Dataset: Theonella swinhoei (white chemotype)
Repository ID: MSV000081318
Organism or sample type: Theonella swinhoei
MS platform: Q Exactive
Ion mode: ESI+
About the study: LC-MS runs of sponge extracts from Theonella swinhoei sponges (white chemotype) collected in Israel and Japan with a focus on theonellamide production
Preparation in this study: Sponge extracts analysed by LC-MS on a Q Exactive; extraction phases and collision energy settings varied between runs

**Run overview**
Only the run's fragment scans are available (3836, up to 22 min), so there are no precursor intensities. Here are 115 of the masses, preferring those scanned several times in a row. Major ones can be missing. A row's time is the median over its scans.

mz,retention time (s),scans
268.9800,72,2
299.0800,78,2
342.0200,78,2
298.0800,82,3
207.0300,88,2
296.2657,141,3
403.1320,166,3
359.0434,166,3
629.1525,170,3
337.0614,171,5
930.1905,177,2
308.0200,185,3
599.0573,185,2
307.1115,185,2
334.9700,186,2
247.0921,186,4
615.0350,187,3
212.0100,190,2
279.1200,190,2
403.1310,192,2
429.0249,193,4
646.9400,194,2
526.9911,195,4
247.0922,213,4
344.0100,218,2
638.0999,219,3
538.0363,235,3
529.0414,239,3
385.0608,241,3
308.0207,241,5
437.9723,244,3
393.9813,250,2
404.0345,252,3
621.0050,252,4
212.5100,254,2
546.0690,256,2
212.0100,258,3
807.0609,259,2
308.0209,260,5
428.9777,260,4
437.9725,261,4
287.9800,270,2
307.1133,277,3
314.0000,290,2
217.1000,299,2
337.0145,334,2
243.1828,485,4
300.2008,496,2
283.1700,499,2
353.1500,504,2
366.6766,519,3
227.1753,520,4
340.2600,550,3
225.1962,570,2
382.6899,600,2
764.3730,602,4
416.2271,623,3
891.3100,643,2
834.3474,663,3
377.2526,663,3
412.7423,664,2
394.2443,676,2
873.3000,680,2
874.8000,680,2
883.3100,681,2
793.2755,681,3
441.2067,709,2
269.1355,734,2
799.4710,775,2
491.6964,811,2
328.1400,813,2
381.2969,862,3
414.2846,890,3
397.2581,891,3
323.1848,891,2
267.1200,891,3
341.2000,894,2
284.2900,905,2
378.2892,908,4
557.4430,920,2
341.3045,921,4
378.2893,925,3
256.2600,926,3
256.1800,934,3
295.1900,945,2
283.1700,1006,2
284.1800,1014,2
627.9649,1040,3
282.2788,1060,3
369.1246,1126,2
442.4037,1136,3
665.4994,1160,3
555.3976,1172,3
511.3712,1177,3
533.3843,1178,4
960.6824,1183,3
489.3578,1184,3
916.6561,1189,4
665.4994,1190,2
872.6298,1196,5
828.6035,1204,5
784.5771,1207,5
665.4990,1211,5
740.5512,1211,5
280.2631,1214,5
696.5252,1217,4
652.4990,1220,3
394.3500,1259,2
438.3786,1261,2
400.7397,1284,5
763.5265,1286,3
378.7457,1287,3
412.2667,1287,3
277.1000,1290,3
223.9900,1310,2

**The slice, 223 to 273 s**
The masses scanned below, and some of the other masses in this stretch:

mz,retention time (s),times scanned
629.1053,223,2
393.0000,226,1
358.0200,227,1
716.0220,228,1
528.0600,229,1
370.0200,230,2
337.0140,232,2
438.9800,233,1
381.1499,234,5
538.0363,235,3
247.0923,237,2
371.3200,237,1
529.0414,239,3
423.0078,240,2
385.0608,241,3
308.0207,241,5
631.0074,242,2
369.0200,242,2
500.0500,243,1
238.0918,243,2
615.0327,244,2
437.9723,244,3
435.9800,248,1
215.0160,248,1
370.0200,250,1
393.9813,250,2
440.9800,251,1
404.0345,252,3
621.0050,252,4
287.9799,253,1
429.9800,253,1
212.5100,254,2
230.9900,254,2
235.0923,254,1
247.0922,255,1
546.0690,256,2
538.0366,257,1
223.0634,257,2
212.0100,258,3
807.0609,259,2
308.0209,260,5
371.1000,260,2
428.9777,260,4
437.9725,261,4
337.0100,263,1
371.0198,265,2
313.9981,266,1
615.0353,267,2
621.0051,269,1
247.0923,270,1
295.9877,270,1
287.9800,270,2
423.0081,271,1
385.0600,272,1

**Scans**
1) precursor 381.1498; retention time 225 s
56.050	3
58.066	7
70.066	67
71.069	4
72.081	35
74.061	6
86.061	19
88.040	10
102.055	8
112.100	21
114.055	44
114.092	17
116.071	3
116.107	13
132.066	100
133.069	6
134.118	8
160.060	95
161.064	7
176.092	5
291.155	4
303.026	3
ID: [M+H]+ of EGTA (C14H24N2O10); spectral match. O=C(O)CN(CCOCCOCCN(CC(=O)O)CC(=O)O)CC(=O)O Stereochemistry is not determined.
Peak formulas, by exact mass:
- 56.050 = C3H6N+
- 58.066 = C3H8N+
- 70.066 = C4H8N+
- 72.081 = C4H10N+
- 74.061 = C3H8NO+
- 86.061 = C4H8NO+
- 88.040 = C3H6NO2+
- 102.055 = C4H8NO2+
- 114.055 = C5H8NO2+
- 114.092 = C6H12NO+
- 116.071 = C5H10NO2+
- 116.107 = C6H14NO+
- 132.066 = C5H10NO3+
- 134.118 = C6H16NO2+
- 160.060 = C6H10NO4+
- 176.092 = C7H14NO4+

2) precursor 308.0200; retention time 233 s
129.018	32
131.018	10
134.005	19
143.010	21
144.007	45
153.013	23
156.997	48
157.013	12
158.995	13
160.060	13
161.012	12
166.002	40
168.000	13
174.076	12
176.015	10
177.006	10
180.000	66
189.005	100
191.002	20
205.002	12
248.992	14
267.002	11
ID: Probably not a sample metabolite as such: calcium adduct ion, CaC9H15NO6Cl+.

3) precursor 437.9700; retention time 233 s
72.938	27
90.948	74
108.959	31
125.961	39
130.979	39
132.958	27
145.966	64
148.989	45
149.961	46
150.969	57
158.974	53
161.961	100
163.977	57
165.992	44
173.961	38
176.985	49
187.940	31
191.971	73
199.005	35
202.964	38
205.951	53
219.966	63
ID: Reads as inorganic or metal-containing ion.

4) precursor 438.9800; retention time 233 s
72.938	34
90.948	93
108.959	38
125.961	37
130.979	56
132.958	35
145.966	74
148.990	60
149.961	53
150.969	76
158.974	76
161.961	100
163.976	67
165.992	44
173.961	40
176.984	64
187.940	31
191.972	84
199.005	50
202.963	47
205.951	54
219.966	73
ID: Reads as inorganic or metal-containing ion.

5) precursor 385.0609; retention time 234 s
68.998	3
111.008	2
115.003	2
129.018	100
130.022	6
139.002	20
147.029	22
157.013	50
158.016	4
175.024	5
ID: Ion formula C12H17O14+; adduct and structure open. Likely class: Carboxylic acids and derivatives.
Peak formulas, by exact mass:
- 129.018 = C5H5O4+
- 147.029 = C5H7O5+
- 157.013 = C6H5O5+
- 175.024 = C6H7O6+

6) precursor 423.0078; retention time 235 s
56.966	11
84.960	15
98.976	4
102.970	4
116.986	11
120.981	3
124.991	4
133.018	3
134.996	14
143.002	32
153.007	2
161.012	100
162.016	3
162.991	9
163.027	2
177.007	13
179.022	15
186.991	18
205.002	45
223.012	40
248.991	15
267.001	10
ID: Reads as metal adduct ion.

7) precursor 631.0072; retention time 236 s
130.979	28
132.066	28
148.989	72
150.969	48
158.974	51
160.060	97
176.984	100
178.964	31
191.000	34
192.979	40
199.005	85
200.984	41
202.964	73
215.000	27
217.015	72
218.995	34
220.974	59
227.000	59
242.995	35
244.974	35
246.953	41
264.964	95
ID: Reads as inorganic or metal-containing ion.

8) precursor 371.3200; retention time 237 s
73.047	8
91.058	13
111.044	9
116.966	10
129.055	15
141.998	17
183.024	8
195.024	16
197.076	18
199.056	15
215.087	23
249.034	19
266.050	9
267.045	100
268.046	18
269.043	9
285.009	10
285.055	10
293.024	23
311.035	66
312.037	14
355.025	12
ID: Low-mass fragments fit 129.055 C6H9O3+, 111.044 C6H7O2+. No confident formula. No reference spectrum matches.

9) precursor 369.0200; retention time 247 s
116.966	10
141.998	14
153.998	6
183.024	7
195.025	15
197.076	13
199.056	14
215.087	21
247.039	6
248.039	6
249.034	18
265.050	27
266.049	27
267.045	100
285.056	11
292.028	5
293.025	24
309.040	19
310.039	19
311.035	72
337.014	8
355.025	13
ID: Probably not a sample metabolite as such: calcium adduct ion, CaC18H14O4Cl+.

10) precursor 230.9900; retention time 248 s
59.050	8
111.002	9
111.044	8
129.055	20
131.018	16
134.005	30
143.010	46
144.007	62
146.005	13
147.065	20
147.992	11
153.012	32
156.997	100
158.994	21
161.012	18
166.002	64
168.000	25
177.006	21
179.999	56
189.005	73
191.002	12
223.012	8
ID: Best ion formula, uncertain: C6H8KO7+. This ion alone may not settle the call. Much of the strong signal is not assigned to this ion.

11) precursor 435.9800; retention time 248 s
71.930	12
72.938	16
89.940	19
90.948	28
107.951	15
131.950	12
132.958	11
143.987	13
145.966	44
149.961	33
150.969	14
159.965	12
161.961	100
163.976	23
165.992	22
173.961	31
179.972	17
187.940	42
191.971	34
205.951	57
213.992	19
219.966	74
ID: Reads as inorganic or metal-containing ion.

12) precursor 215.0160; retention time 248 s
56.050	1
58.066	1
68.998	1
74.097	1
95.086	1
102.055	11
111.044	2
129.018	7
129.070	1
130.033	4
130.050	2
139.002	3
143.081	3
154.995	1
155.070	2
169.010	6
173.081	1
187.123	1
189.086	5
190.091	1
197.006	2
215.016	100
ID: Likely formula C6H8O7 ([M+Na]+, ion C6H8NaO7+).

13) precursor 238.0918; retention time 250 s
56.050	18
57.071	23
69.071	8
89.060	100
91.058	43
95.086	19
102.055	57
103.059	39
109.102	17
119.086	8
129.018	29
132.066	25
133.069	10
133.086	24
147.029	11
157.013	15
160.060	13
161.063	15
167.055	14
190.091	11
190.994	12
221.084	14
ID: Best ion formula, uncertain: C8H16NO7+.
Peak formulas, by exact mass:
- 57.071 = C4H9+ (loss of C4H7NO7)
- 69.071 = C5H9+ (loss of C3H7NO7)
- 89.060 = C4H9O2+ (loss of C4H7NO5)
- 95.086 = C7H11+ (loss of CH5NO7)
- 129.018 = C5H5O4+
- 133.086 = C6H13O3+ (loss of C2H3NO4)
- 147.029 = C5H7O5+ (loss of C3H9NO2)
- 157.013 = C6H5O5+
- 160.060 = C6H10NO4+ (loss of C2H6O3)
- 167.055 = C5H11O6+ (loss of C3H5NO)

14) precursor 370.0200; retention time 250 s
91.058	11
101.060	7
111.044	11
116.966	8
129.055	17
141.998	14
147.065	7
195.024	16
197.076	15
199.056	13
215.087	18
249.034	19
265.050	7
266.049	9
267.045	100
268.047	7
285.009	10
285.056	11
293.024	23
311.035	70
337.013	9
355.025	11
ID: Low-mass fragments fit 129.055 C6H9O3+, 111.044 C6H7O2+, 101.060 C5H9O2+. No confident formula. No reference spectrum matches.

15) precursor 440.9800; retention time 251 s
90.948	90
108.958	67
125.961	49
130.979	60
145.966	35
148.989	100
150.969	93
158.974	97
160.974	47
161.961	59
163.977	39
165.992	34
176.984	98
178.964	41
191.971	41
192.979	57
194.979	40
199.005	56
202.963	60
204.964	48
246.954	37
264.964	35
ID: Reads as inorganic or metal-containing ion.

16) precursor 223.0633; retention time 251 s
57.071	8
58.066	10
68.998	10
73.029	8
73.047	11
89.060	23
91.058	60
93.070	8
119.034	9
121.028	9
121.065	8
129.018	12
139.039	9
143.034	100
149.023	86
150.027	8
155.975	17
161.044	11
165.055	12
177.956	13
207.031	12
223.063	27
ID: Low-mass fragments fit 121.065 C8H9O+, 93.070 C7H9+, 89.060 C4H9O2+, 73.029 C3H5O2+, 58.066 C3H8N+, 57.071 C4H9+. No confident formula. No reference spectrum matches.

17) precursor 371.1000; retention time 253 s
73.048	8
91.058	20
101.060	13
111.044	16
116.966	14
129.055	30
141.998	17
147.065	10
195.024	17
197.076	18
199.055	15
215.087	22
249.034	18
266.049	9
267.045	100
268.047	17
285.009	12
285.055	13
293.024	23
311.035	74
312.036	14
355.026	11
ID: Reads as metal adduct ion.

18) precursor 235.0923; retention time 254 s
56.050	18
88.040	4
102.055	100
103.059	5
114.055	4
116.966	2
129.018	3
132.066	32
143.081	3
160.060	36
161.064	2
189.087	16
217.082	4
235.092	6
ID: Likely Ethylenediaminetriacetic acid, O=C(O)CNCCN(CC(=O)O)CC(=O)O (C8H14N2O6, [M+H]+).
Structure candidates for C8H14N2O6 [M+H]+, most likely first:
- Ethylenediaminetriacetic acid, O=C(O)CNCCN(CC(=O)O)CC(=O)O, p=71%
- not listed, p=29%
Peak formulas, by exact mass:
- 56.050 = C3H6N+ (loss of C5H9NO6)
- 88.040 = C3H6NO2+ (loss of C5H9NO4)
- 102.055 = C4H8NO2+ (loss of C4H7NO4)
- 132.066 = C5H10NO3+ (loss of C3H5NO3)
- 160.060 = C6H10NO4+ (loss of C2H5NO2)
- 189.087 = C7H13N2O4+ (loss of CH2O2)
- 235.092 = C8H15N2O6+ (precursor)

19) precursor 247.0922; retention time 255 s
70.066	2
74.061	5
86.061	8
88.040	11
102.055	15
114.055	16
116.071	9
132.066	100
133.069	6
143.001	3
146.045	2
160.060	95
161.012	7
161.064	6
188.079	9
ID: Ion formula C9H15N2O6+; adduct and structure open. Likely class: Carboxylic acids and derivatives.
Structure candidates, most likely first:
- O=C(O)CN(CO)CCN(CC(=O)O)CC(=O)O as [M+H-H2O]+, p=17%
- C=[N+](CCN(CC(=O)O)CC(=O)O)CC(=O)O as [M]+, p=6%
- not listed, p=77%
Peak formulas, by exact mass:
- 74.061 = C3H8NO+ (loss of C6H7NO5)
- 86.061 = C4H8NO+ (loss of C5H7NO5)
- 88.040 = C3H6NO2+ (loss of C6H9NO4)
- 102.055 = C4H8NO2+ (loss of C5H7NO4)
- 114.055 = C5H8NO2+ (loss of C4H7NO4)
- 116.071 = C5H10NO2+ (loss of C4H5NO4)
- 132.066 = C5H10NO3+ (loss of C4H5NO3)
- 160.060 = C6H10NO4+ (loss of C3H5NO2)

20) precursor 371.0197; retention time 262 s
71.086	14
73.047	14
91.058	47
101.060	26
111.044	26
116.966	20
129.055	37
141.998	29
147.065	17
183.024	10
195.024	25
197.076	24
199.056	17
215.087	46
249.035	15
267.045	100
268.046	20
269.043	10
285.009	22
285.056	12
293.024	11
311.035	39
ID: Low-mass fragments fit 129.055 C6H9O3+, 111.044 C6H7O2+, 101.060 C5H9O2+, 71.086 C5H11+. No confident formula. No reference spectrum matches.

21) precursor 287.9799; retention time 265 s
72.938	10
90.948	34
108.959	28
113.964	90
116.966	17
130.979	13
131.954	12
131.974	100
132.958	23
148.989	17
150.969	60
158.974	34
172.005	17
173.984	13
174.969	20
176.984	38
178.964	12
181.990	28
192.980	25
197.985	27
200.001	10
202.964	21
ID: Reads as inorganic or metal-containing ion.

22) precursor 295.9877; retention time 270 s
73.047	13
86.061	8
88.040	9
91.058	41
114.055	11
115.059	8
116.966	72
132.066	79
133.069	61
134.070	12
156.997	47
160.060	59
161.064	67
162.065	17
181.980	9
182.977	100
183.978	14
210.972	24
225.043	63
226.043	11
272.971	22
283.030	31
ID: Low-mass fragments fit 88.040 C3H6NO2+, 86.061 C4H8NO+. No confident formula. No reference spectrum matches.

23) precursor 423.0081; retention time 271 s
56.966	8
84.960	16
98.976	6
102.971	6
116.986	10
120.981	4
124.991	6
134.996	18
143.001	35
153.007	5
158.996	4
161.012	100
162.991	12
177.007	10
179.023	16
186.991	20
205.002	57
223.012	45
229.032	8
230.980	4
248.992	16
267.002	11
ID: Reads as metal adduct ion.

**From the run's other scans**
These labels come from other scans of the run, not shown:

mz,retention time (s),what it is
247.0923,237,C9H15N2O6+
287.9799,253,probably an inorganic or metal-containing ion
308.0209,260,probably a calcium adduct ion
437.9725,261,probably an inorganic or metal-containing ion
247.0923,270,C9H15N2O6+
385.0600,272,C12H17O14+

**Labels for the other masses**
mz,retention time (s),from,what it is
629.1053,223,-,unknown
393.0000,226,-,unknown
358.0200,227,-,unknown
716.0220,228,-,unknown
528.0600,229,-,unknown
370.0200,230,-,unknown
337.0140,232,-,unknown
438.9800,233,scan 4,probably an inorganic or metal-containing ion
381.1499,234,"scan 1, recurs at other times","putatively EGTA, C14H24N2O10 [M+H]+, usually a lab contaminant (perhaps background, or a peak's tail)"
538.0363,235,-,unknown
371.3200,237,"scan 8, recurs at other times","unknown (perhaps background, or a peak's tail)"
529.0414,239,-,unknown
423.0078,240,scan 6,probably a metal adduct ion
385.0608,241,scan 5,C12H17O14+
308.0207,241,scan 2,probably a calcium adduct ion
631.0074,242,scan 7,probably an inorganic or metal-containing ion
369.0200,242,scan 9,probably a calcium adduct ion
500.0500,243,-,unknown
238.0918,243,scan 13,tentatively C8H16NO7+
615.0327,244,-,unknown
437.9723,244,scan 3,probably an inorganic or metal-containing ion
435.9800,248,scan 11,probably an inorganic or metal-containing ion
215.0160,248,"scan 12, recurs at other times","probably C6H8O7 [M+Na]+ (perhaps background, or a peak's tail)"
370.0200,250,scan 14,unknown
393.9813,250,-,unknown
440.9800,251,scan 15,probably an inorganic or metal-containing ion
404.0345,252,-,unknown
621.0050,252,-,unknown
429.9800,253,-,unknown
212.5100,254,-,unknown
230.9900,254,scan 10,tentatively C6H8KO7+ (the spectrum may be mixed)
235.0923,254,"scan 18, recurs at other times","likely Ethylenediaminetriacetic acid, C8H14N2O6 [M+H]+ (perhaps background, or a peak's tail)"
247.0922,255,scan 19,C9H15N2O6+
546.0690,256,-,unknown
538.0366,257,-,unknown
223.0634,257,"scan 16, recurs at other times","unknown (perhaps background, or a peak's tail)"
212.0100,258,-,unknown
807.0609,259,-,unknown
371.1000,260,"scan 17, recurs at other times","probably a metal adduct ion (perhaps background, or a peak's tail)"
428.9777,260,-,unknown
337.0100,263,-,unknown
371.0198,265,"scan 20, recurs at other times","unknown (perhaps background, or a peak's tail)"
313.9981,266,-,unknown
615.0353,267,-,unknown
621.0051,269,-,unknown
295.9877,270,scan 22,unknown
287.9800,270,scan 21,probably an inorganic or metal-containing ion
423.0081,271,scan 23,probably a metal adduct ion